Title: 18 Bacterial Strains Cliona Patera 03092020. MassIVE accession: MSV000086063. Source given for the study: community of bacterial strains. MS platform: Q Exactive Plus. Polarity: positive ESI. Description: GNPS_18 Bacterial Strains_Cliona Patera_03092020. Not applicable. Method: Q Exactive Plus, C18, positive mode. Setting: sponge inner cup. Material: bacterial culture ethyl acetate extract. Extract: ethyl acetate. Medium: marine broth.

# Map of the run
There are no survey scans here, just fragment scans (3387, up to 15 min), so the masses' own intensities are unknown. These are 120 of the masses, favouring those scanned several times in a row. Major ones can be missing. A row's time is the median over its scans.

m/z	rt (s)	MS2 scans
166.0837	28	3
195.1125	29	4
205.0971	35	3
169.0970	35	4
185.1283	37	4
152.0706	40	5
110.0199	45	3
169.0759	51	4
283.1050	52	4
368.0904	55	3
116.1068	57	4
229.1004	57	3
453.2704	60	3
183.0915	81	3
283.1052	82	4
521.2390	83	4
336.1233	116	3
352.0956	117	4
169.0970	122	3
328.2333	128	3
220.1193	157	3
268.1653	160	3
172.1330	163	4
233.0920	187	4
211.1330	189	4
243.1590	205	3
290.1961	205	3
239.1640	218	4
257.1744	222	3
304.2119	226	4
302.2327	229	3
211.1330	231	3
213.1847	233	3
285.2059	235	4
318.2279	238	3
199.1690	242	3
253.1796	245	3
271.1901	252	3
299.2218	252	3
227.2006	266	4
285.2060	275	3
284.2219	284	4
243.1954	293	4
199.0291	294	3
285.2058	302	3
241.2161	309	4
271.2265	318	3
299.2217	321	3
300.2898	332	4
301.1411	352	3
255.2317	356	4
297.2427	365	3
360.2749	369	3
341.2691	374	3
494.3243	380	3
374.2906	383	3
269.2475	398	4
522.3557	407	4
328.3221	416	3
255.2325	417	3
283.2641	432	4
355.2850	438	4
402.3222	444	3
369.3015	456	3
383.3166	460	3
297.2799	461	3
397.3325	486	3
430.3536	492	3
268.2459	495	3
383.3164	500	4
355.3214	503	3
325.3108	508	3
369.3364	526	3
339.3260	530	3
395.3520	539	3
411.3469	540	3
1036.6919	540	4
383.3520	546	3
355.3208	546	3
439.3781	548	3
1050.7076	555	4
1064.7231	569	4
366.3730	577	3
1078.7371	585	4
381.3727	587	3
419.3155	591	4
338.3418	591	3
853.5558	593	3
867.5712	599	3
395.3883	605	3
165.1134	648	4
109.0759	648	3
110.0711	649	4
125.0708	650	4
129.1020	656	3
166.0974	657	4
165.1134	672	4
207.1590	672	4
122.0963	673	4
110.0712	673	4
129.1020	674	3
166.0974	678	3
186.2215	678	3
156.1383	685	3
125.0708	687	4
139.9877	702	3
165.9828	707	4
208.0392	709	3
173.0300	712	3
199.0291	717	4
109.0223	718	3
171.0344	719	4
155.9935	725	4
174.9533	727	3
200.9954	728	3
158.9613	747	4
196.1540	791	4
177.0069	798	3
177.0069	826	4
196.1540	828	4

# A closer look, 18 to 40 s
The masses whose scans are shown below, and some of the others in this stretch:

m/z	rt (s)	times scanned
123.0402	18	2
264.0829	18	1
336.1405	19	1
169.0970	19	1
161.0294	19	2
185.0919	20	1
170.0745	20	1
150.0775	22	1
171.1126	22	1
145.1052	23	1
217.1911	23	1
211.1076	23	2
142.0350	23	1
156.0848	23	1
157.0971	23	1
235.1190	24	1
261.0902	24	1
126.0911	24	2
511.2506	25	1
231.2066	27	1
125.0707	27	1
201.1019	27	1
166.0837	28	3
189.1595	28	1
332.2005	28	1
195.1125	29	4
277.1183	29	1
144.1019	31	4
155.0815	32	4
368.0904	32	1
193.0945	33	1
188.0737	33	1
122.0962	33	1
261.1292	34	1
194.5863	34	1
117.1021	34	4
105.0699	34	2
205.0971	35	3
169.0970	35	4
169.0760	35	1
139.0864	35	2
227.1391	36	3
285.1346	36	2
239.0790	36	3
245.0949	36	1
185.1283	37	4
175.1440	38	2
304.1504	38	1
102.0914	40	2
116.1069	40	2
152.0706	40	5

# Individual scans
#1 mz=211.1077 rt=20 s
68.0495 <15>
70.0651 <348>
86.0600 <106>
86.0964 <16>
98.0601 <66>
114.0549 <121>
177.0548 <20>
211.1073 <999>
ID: [M+H]+ of C10H14N2O3; a weak lead is Cyclic-Pro-hyp, O=C1C2CC(O)CN2C(=O)C2CCCN12 or something close to it. Estimated probability 0.59. Class: Carboxylic acids and derivatives.
Peak assignments:
- 211.1073 precursor
- 114.0549 C5H8NO2+ (loss of C5H7NO)
- 98.0601 C5H8NO+
- 86.0964 C5H12N+
- 86.0600 C4H8NO+
- 70.0651 C4H8N+
- 68.0495 C4H6N+

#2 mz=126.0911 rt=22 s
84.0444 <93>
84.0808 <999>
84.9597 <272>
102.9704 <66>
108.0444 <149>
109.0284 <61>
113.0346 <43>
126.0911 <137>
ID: Ion formula C7H12NO+; adduct and structure open. Estimated probability 0.99.
Peak assignments:
- 126.0911 precursor
- 84.0808 C5H10N+ (loss of C2H2O)
- 84.0444 C4H6NO+ (loss of C3H6)

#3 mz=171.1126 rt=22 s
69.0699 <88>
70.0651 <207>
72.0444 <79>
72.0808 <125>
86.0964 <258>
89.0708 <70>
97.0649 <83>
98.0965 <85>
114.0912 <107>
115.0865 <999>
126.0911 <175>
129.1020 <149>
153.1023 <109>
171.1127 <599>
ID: Ion formula C8H15N2O2+; adduct and structure open. Estimated probability 1.00.
Peak assignments:
- 171.1127 precursor
- 153.1023 C8H13N2O+ (loss of H2O)
- 129.1020 C6H13N2O+ (loss of C2H2O)
- 126.0911 C7H12NO+ (loss of CH3NO)
- 115.0865 C5H11N2O+ (loss of C3H4O)
- 114.0912 C6H12NO+ (loss of C2H3NO)
- 98.0965 C6H12N+ (loss of C2H3NO2)
- 97.0649 C6H9O+ (loss of C2H6N2O)
- 89.0708 C3H9N2O+ (loss of C5H6O)
- 86.0964 C5H12N+ (loss of C3H3NO2)
- 72.0808 C4H10N+ (loss of C4H5NO2)
- 72.0444 C3H6NO+ (loss of C5H9NO)
- 70.0651 C4H8N+
- 69.0699 C5H9+

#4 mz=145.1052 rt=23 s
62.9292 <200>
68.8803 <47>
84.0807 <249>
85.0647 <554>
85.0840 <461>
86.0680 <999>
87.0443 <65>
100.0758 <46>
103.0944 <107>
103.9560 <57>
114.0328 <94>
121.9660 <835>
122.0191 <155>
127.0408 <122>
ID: Ion formula C7H14NO2+; adduct and structure open. What was isolated is the M+1 isotope of that ion.

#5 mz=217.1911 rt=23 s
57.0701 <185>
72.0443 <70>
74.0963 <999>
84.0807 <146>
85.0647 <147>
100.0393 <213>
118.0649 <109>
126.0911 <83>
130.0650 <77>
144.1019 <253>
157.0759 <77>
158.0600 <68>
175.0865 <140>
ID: Ion C11H25N2O2+, likely [M+H]+ of C11H24N2O2; structure open. Estimated probability 0.76.
Peak assignments:
- 144.1019 C7H14NO2+ (loss of C4H11N)
- 100.0393 C4H6NO2+
- 85.0647 C5H9O+
- 84.0807 C5H10N+
- 74.0963 C4H12N+
- 72.0443 C3H6NO+
- 57.0701 C4H9+

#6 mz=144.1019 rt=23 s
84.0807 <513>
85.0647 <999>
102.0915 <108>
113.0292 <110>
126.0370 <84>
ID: Ion formula C7H14NO2+; adduct and structure open. Estimated probability 1.00.
Peak assignments:
- 102.0915 C5H12NO+ (loss of C2H2O)
- 85.0647 C5H9O+ (loss of C2H5NO)
- 84.0807 C5H10N+ (loss of C2H4O2)

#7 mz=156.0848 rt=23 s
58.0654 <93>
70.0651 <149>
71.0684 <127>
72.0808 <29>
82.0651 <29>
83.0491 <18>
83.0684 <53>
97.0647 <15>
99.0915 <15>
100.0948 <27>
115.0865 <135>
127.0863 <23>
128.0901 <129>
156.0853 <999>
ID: Likely Cyclo-prolylglycine, O=C1NCC(=O)N2CCCC12 or a close isomer (C7H10N2O2, [M+H]+). Estimated probability 0.86. Class: Carboxylic acids and derivatives. What was isolated is the M+1 isotope of that ion.

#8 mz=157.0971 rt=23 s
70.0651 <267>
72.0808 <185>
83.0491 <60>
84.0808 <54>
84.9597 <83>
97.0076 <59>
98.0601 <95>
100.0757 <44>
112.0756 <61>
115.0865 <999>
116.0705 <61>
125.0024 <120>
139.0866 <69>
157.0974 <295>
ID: Ion C7H13N2O2+, likely [M+H]+ of C7H12N2O2; structure open. Estimated probability 0.86.
Peak assignments:
- 157.0974 precursor
- 139.0866 C7H11N2O+ (loss of H2O)
- 116.0705 C5H10NO2+ (loss of C2H3N)
- 115.0865 C5H11N2O+ (loss of C2H2O)
- 112.0756 C6H10NO+ (loss of CH3NO)
- 100.0757 C5H10NO+ (loss of C2H3NO)
- 98.0601 C5H8NO+ (loss of C2H5NO)
- 84.0808 C5H10N+ (loss of C2H3NO2)
- 83.0491 C5H7O+ (loss of C2H6N2O)
- 72.0808 C4H10N+ (loss of C3H3NO2)
- 70.0651 C4H8N+ (loss of C3H5NO2)

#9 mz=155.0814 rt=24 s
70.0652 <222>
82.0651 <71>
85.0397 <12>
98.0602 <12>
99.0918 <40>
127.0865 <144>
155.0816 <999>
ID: Ion formula C7H11N2O2+; adduct and structure open. Estimated probability 1.00. Class: Carboxylic acids and derivatives.
Peak assignments:
- 155.0816 precursor
- 127.0865 C6H11N2O+ (loss of CO)
- 99.0918 C5H11N2+ (loss of C2O2)
- 98.0602 C5H8NO+ (loss of C2H3NO)
- 85.0397 C3H5N2O+ (loss of C4H6O)
- 82.0651 C5H8N+ (loss of C2H3NO2)
- 70.0652 C4H8N+ (loss of C3H3NO2)

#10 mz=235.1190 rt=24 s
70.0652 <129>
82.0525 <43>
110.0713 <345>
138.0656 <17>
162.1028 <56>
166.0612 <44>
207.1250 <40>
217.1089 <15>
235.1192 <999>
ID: Ion formula C11H15N4O2+; adduct and structure open. Estimated probability 1.00. Class: Carboxylic acids and derivatives.
Peak assignments:
- 235.1192 precursor
- 217.1089 C11H13N4O+ (loss of H2O)
- 207.1250 C10H15N4O+ (loss of CO)
- 166.0612 C7H8N3O2+ (loss of C4H7N)
- 162.1028 C9H12N3+ (loss of C2H3NO2)
- 138.0656 C6H8N3O+ (loss of C5H7NO)
- 110.0713 C5H8N3+
- 70.0652 C4H8N+

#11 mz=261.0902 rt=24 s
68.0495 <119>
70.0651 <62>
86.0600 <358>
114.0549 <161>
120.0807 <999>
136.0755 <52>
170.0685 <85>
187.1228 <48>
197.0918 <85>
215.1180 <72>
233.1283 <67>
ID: Ion formula probably C10H17N2O4S+. Estimated probability 0.68.
Peak assignments:
- 197.0918 C9H13N2O3+ (loss of CH4OS)
- 136.0755 C8H10NO+
- 120.0807 C8H10N+
- 114.0549 C5H8NO2+
- 86.0600 C4H8NO+
- 70.0651 C4H8N+
- 68.0495 C4H6N+

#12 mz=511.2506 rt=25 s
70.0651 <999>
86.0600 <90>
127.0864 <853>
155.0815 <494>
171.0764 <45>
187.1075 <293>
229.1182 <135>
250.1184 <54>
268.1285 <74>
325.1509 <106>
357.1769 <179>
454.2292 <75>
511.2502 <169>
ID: [M+H]+ of C22H34N6O8; a weak lead is CC(NC(=O)C1CCCN1C(=O)CNC(=O)C1CC(O)CN1C(=O)C1CCCN1C(=O)CN)C(=O)O or something close to it. Estimated probability 0.65. Class: Polypeptides.
Peak assignments:
- 511.2502 precursor
- 454.2292 C20H32N5O7+ (loss of C2H3NO)
- 357.1769 C15H25N4O6+
- 325.1509 C14H21N4O5+
- 268.1285 C12H18N3O4+
- 250.1184 C12H16N3O3+
- 229.1182 C10H17N2O4+
- 187.1075 C8H15N2O3+
- 171.0764 C7H11N2O3+
- 155.0815 C7H11N2O2+
- 127.0864 C6H11N2O+
- 86.0600 C4H8NO+
- 70.0651 C4H8N+

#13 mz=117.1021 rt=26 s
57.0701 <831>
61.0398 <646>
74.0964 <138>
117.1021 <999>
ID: Ion C5H13N2O+, likely [M+H]+ of C5H12N2O; structure open. Estimated probability 0.99.
Peak assignments:
- 117.1021 precursor
- 74.0964 C4H12N+ (loss of HNCO)
- 57.0701 C4H9+ (loss of CH4N2O)
Chance of each structure for C5H12N2O [M+H]+:
- 2-methylpropylurea, CC(C)CNC(N)=O, p=17%
- not listed, p=83%

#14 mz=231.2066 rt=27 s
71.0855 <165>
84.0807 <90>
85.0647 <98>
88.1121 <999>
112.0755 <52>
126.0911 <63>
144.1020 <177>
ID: Ion C12H27N2O2+, likely [M+H]+ of C12H26N2O2; structure open. Estimated probability 0.81.
Peak assignments:
- 144.1020 C7H14NO2+ (loss of C5H13N)
- 126.0911 C7H12NO+
- 112.0755 C6H10NO+
- 88.1121 C5H14N+
- 85.0647 C5H9O+
- 84.0807 C5H10N+
- 71.0855 C5H11+

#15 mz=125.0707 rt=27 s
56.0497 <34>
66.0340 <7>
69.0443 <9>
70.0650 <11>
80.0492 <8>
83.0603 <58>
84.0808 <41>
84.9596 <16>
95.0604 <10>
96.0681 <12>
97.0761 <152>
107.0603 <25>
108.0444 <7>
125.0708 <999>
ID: Ion C6H9N2O+, likely [M+H]+ of C6H8N2O; structure open. Estimated probability 0.92.
Peak assignments:
- 125.0708 precursor
- 108.0444 C6H6NO+ (loss of NH3)
- 107.0603 C6H7N2+ (loss of H2O)
- 97.0761 C5H9N2+ (loss of CO)
- 95.0604 C5H7N2+ (loss of CH2O)
- 83.0603 C4H7N2+ (loss of C2H2O)
- 80.0492 C5H6N+ (loss of CH3NO)
- 70.0650 C4H8N+ (loss of C2HNO)
- 69.0443 C3H5N2+ (loss of C3H4O)
- 66.0340 C4H4N+ (loss of C2H5NO)
- 56.0497 C3H6N+ (loss of C3H3NO)

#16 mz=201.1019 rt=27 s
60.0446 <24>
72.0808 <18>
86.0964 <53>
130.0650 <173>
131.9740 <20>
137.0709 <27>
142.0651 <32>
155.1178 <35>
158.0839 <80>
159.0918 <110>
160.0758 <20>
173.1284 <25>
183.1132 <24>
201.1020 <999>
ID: Ion C12H13N2O+, likely [M+H]+ of C12H12N2O; structure open. Estimated probability 0.92.
Peak assignments:
- 201.1020 precursor
- 160.0758 C10H10NO+ (loss of C2H3N)
- 159.0918 C10H11N2+ (loss of C2H2O)
- 158.0839 C10H10N2+•
- 142.0651 C10H8N+ (loss of C2H5NO)
- 137.0709 C7H9N2O+ (loss of C5H4)
- 130.0650 C9H8N+ (loss of C3H5NO)
- 60.0446 C2H6NO+
Chance of each structure for C12H12N2O [M+H]+:
- N-(quinolin-4-ylmethyl)acetamide, CC(=O)NCc1ccnc2ccccc12, p=35%
- not listed, p=65%

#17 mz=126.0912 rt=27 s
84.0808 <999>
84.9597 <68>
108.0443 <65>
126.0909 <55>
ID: Ion formula C7H12NO+; adduct and structure open. May be an in-source fragment. Estimated probability 1.00.
Peak assignments:
- 126.0909 precursor
- 84.0808 C5H10N+ (loss of C2H2O)

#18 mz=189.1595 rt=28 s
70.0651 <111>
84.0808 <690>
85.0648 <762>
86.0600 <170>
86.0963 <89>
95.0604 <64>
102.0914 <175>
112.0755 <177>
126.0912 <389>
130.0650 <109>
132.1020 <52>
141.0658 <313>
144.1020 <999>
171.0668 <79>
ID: Ion formula C9H21N2O2+; adduct and structure open. Estimated probability 0.98.
Peak assignments:
- 144.1020 C7H14NO2+ (loss of C2H7N)
- 132.1020 C6H14NO2+ (loss of C3H7N)
- 126.0912 C7H12NO+
- 112.0755 C6H10NO+
- 102.0914 C5H12NO+ (loss of C4H9NO)
- 95.0604 C5H7N2+
- 86.0963 C5H12N+
- 86.0600 C4H8NO+
- 85.0648 C5H9O+
- 84.0808 C5H10N+
- 70.0651 C4H8N+
Chance of each structure for C9H17NO2 [M+NH4]+:
- N-(4-oxopentyl)butanamide, CCCC(=O)NCCCC(C)=O, p=45%
- not listed, p=55%

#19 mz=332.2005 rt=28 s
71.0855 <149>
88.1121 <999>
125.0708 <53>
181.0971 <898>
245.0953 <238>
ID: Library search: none. Ranked ion formulas (unconfirmed): C15H30N3O3S+, score 0.61. If right, neutral C15H29N3O3S, [M+H]+. Under C15H30N3O3S+: fragments: 245.0953 C10H17N2O3S+, 181.0971 C9H13N2O2+, 125.0708 C6H9N2O+, 88.1121 C5H14N+, 71.0855 C5H11+.

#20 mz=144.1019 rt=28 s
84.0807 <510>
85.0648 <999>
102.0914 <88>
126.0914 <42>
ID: Ion formula C7H14NO2+; adduct and structure open. May be an in-source fragment. Estimated probability 1.00.
Peak assignments:
- 126.0914 C7H12NO+ (loss of H2O)
- 102.0914 C5H12NO+ (loss of C2H2O)
- 85.0648 C5H9O+ (loss of C2H5NO)
- 84.0807 C5H10N+ (loss of C2H4O2)

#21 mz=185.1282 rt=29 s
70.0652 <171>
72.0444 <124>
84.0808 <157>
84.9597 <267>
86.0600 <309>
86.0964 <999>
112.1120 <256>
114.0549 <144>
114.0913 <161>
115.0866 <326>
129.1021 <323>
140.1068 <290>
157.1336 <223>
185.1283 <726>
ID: Ion formula C9H17N2O2+; adduct and structure open. Estimated probability 0.99. Class: Carboxylic acids and derivatives.
Peak assignments:
- 185.1283 precursor
- 157.1336 C8H17N2O+ (loss of CO)
- 140.1068 C8H14NO+ (loss of CH3NO)
- 129.1021 C6H13N2O+ (loss of C3H4O)
- 115.0866 C5H11N2O+ (loss of C4H6O)
- 114.0913 C6H12NO+ (loss of C3H5NO)
- 114.0549 C5H8NO2+ (loss of C4H9N)
- 112.1120 C7H14N+ (loss of C2H3NO2)
- 86.0964 C5H12N+ (loss of C4H5NO2)
- 86.0600 C4H8NO+ (loss of C5H9NO)
- 84.0808 C5H10N+
- 72.0444 C3H6NO+
- 70.0652 C4H8N+

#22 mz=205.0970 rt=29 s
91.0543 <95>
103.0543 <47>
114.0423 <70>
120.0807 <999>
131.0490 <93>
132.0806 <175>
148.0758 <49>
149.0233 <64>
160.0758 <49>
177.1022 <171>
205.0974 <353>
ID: Ion formula C11H13N2O2+; adduct and structure open. Estimated probability 1.00. Class: Carboxylic acids and derivatives.
Peak assignments:
- 205.0974 precursor
- 177.1022 C10H13N2O+ (loss of CO)
- 160.0758 C10H10NO+ (loss of CH3NO)
- 148.0758 C9H10NO+ (loss of C2H3NO)
- 132.0806 C9H10N+ (loss of C2H3NO2)
- 131.0490 C9H7O+ (loss of C2H6N2O)
- 120.0807 C8H10N+ (loss of C3H3NO2)
- 103.0543 C8H7+
- 91.0543 C7H7+

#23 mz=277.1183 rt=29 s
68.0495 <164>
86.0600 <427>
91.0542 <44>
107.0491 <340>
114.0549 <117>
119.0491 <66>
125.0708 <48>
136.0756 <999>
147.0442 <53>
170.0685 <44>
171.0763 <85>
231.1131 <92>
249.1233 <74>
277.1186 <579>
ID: Ion formula C14H17N2O4+; adduct and structure open. Estimated probability 1.00. Class: Carboxylic acids and derivatives.
Peak assignments:
- 277.1186 precursor
- 249.1233 C13H17N2O3+ (loss of CO)
- 231.1131 C13H15N2O2+ (loss of CH2O2)
- 171.0763 C7H11N2O3+
- 147.0442 C9H7O2+
- 136.0756 C8H10NO+
- 125.0708 C6H9N2O+
- 119.0491 C8H7O+
- 114.0549 C5H8NO2+
- 107.0491 C7H7O+
- 91.0542 C7H7+
- 86.0600 C4H8NO+
- 68.0495 C4H6N+

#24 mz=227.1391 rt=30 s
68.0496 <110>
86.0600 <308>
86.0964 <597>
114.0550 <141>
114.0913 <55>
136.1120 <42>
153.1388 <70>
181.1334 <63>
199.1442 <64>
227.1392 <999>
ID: [M+H]+ of cyclo(L-Leu-L-4-Hyp) (C11H18N2O3); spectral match. CC(C)CC1NC(=O)C2CC(O)CN2C1=O Stereochemistry is not determined. Compound class: Carboxylic acids and derivatives.
Peak assignments:
- 227.1392 precursor
- 199.1442 C10H19N2O2+ (loss of CO)
- 181.1334 C10H17N2O+ (loss of CH2O2)
- 153.1388 C9H17N2+ (loss of C2H2O3)
- 136.1120 C9H14N+ (loss of C2H5NO3)
- 114.0913 C6H12NO+
- 114.0550 C5H8NO2+
- 86.0964 C5H12N+
- 86.0600 C4H8NO+
- 68.0496 C4H6N+

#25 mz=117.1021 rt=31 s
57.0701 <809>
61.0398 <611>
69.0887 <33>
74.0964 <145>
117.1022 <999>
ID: Ion C5H13N2O+, likely [M+H]+ of C5H12N2O; structure open. Estimated probability 0.98.
Peak assignments:
- 117.1022 precursor
- 74.0964 C4H12N+ (loss of HNCO)
- 57.0701 C4H9+ (loss of CH4N2O)
Chance of each structure for C5H12N2O [M+H]+:
- 2-methylpropylurea, CC(C)CNC(N)=O, p=17%
- not listed, p=83%

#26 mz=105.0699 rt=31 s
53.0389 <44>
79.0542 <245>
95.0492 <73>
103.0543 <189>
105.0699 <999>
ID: Ion formula C8H9+; adduct and structure open. May be an in-source fragment. Estimated probability 1.00.
Peak assignments:
- 105.0699 precursor
- 79.0542 C6H7+ (loss of C2H2)
- 53.0389 C4H5+ (loss of C4H4)

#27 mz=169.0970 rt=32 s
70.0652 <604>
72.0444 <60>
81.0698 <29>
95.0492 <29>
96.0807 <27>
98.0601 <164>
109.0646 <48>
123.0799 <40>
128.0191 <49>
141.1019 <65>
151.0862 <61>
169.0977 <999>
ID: Ion formula C8H13N2O2+; adduct and structure open. Estimated probability 1.00. Class: Carboxylic acids and derivatives.
Peak assignments:
- 169.0977 precursor
- 151.0862 C8H11N2O+ (loss of H2O)
- 141.1019 C7H13N2O+ (loss of CO)
- 109.0646 C7H9O+ (loss of CH4N2O)
- 98.0601 C5H8NO+ (loss of C3H5NO)
- 96.0807 C6H10N+ (loss of C2H3NO2)
- 95.0492 C6H7O+ (loss of C2H6N2O)
- 81.0698 C6H9+ (loss of C2H4N2O2)
- 72.0444 C3H6NO+ (loss of C5H7NO)
- 70.0652 C4H8N+ (loss of C4H5NO2)

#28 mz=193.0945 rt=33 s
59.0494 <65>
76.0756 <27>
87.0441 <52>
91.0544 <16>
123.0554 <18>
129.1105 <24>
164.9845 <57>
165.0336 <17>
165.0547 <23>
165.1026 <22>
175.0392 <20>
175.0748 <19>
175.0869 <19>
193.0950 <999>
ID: Ion formula C8H14N2NaO2+; adduct and structure open. This ion alone may not settle the call.

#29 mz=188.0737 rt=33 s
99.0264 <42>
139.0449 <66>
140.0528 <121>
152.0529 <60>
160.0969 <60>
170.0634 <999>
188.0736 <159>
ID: Ion C8H14NO2S+, likely [M+H]+ of C8H13NO2S; structure open. Estimated probability 0.99. Class: Azoles.
Peak assignments:
- 188.0736 precursor
- 170.0634 C8H12NOS+ (loss of H2O)
- 152.0529 C8H10NS+ (loss of 2 H2O)
- 140.0528 C7H10NS+ (loss of CH4O2)
- 99.0264 C5H7S+ (loss of C3H7NO2)

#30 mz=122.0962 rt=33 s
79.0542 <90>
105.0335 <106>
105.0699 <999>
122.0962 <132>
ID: Ion formula C8H12N+; adduct and structure open. Estimated probability 1.00. Class: Benzene and substituted derivatives.
Peak assignments:
- 122.0962 precursor
- 105.0699 C8H9+ (loss of NH3)
- 79.0542 C6H7+ (loss of C2H5N)

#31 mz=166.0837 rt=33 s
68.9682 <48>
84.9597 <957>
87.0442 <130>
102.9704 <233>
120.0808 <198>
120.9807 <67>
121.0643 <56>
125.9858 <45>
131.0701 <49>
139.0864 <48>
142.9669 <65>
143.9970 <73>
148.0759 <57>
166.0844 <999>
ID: Ion formula C7H13NNaO2+; adduct and structure open. This ion alone may not settle the call.

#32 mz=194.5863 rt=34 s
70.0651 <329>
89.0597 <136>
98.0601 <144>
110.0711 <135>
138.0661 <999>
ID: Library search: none. Formula: undetermined.

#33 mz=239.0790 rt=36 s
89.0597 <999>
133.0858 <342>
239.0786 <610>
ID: [M+Na]+ of C12H12N2O2; best candidate, uncertain: N-Acetyl-beta-oxotryptamine, CC(=O)NCC(=O)c1c[nH]c2ccccc12. This ion alone may not settle the call. Estimated probability 0.66.

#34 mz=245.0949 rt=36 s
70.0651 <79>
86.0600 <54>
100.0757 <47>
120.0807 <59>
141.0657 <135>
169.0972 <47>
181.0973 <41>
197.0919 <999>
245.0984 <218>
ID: Ion C10H17N2O3S+, likely [M+H]+ of C10H16N2O3S; structure open. Estimated probability 0.97. Class: Carboxylic acids and derivatives.
Peak assignments:
- 245.0984 precursor
- 197.0919 C9H13N2O3+ (loss of CH4S)
- 181.0973 C9H13N2O2+ (loss of CH4OS)
- 169.0972 C8H13N2O2+ (loss of C2H4OS)
- 141.0657 C6H9N2O2+
- 120.0807 C8H10N+
- 100.0757 C5H10NO+
- 86.0600 C4H8NO+
- 70.0651 C4H8N+
Chance of each structure for C10H16N2O3S [M+H]+:
- CSCCC1NC(=O)C2CC(O)CN2C1=O, p=43%
- CSCCC1N=C(O)C2CCC(O)N2C1=O (in silico), p=6%
- CSCCC1NC(=O)C2C(O)CCN2C1=O (in silico), p=3%
- not listed, p=48%

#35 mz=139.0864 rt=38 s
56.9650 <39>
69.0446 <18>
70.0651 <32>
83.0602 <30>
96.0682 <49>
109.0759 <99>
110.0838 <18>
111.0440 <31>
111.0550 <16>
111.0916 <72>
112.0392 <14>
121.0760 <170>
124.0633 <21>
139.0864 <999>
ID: Ion C7H11N2O+, likely [M+H]+ of C7H10N2O; structure open. Estimated probability 0.82.
Peak assignments:
- 139.0864 precursor
- 124.0633 C6H8N2O+•
- 121.0760 C7H9N2+ (loss of H2O)
- 111.0916 C6H11N2+ (loss of CO)
- 111.0550 C5H7N2O+ (loss of C2H4)
- 109.0759 C6H9N2+ (loss of CH2O)
- 83.0602 C4H7N2+ (loss of C3H4O)
- 70.0651 C4H8N+ (loss of C3H3NO)
- 69.0446 C3H5N2+ (loss of C4H6O)

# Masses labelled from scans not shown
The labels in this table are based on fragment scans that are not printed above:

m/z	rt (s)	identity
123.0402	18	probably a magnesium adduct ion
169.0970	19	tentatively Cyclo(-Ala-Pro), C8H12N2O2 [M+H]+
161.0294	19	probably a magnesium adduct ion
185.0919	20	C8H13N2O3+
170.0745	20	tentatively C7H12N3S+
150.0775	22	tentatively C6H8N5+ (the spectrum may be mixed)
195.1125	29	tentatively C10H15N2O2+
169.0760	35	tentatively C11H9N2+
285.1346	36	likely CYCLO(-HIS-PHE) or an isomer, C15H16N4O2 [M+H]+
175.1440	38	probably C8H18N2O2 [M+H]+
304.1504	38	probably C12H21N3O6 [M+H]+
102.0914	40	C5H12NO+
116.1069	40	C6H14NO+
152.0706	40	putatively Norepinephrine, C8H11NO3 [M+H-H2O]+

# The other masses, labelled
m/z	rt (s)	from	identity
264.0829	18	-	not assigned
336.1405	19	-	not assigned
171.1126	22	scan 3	C8H15N2O2+
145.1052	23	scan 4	perhaps an isotope peak of C7H14NO2+
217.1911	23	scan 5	probably C11H24N2O2 [M+H]+
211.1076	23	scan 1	tentatively Cyclic-Pro-hyp or an isomer, C10H14N2O3 [M+H]+
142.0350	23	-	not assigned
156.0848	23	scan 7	perhaps an isotope peak of C7H11N2O2+
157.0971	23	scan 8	probably C7H12N2O2 [M+H]+
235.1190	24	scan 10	C11H15N4O2+
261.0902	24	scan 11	tentatively C10H17N2O4S+
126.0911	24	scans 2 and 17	C7H12NO+
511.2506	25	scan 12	tentatively CC(NC(=O)C1CCCN1C(=O)CNC(=O)C1CC(O)CN1C(=O)C1CCCN1C(=O)CN)C(=O)O or an isomer, C22H34N6O8 [M+H]+
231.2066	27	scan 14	probably C12H26N2O2 [M+H]+
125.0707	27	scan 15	probably C6H8N2O [M+H]+
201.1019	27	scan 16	probably C12H12N2O [M+H]+
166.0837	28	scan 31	probably C7H13NNaO2+
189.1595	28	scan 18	C9H21N2O2+
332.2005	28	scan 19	not assigned
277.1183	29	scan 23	C14H17N2O4+
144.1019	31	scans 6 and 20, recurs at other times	C7H14NO2+ (perhaps background, or a peak's tail)
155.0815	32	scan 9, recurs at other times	C7H11N2O2+ (perhaps background, or a peak's tail)
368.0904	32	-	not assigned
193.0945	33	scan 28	probably C8H14N2NaO2+
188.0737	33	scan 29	probably C8H13NO2S [M+H]+
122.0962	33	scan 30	C8H12N+
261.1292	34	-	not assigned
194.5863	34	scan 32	not assigned
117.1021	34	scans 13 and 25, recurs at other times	probably C5H12N2O [M+H]+ (perhaps background, or a peak's tail)
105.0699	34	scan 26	C8H9+
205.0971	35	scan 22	C11H13N2O2+
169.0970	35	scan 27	C8H13N2O2+
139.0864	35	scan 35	probably C7H10N2O [M+H]+
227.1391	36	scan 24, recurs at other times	putatively cyclo(L-Leu-L-4-Hyp) or an isomer, C11H18N2O3 [M+H]+ (perhaps background, or a peak's tail)
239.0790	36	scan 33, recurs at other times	tentatively N-Acetyl-beta-oxotryptamine, C12H12N2O2 [M+Na]+ (perhaps background, or a peak's tail)
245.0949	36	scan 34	probably C10H16N2O3S [M+H]+
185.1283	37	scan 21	C9H17N2O2+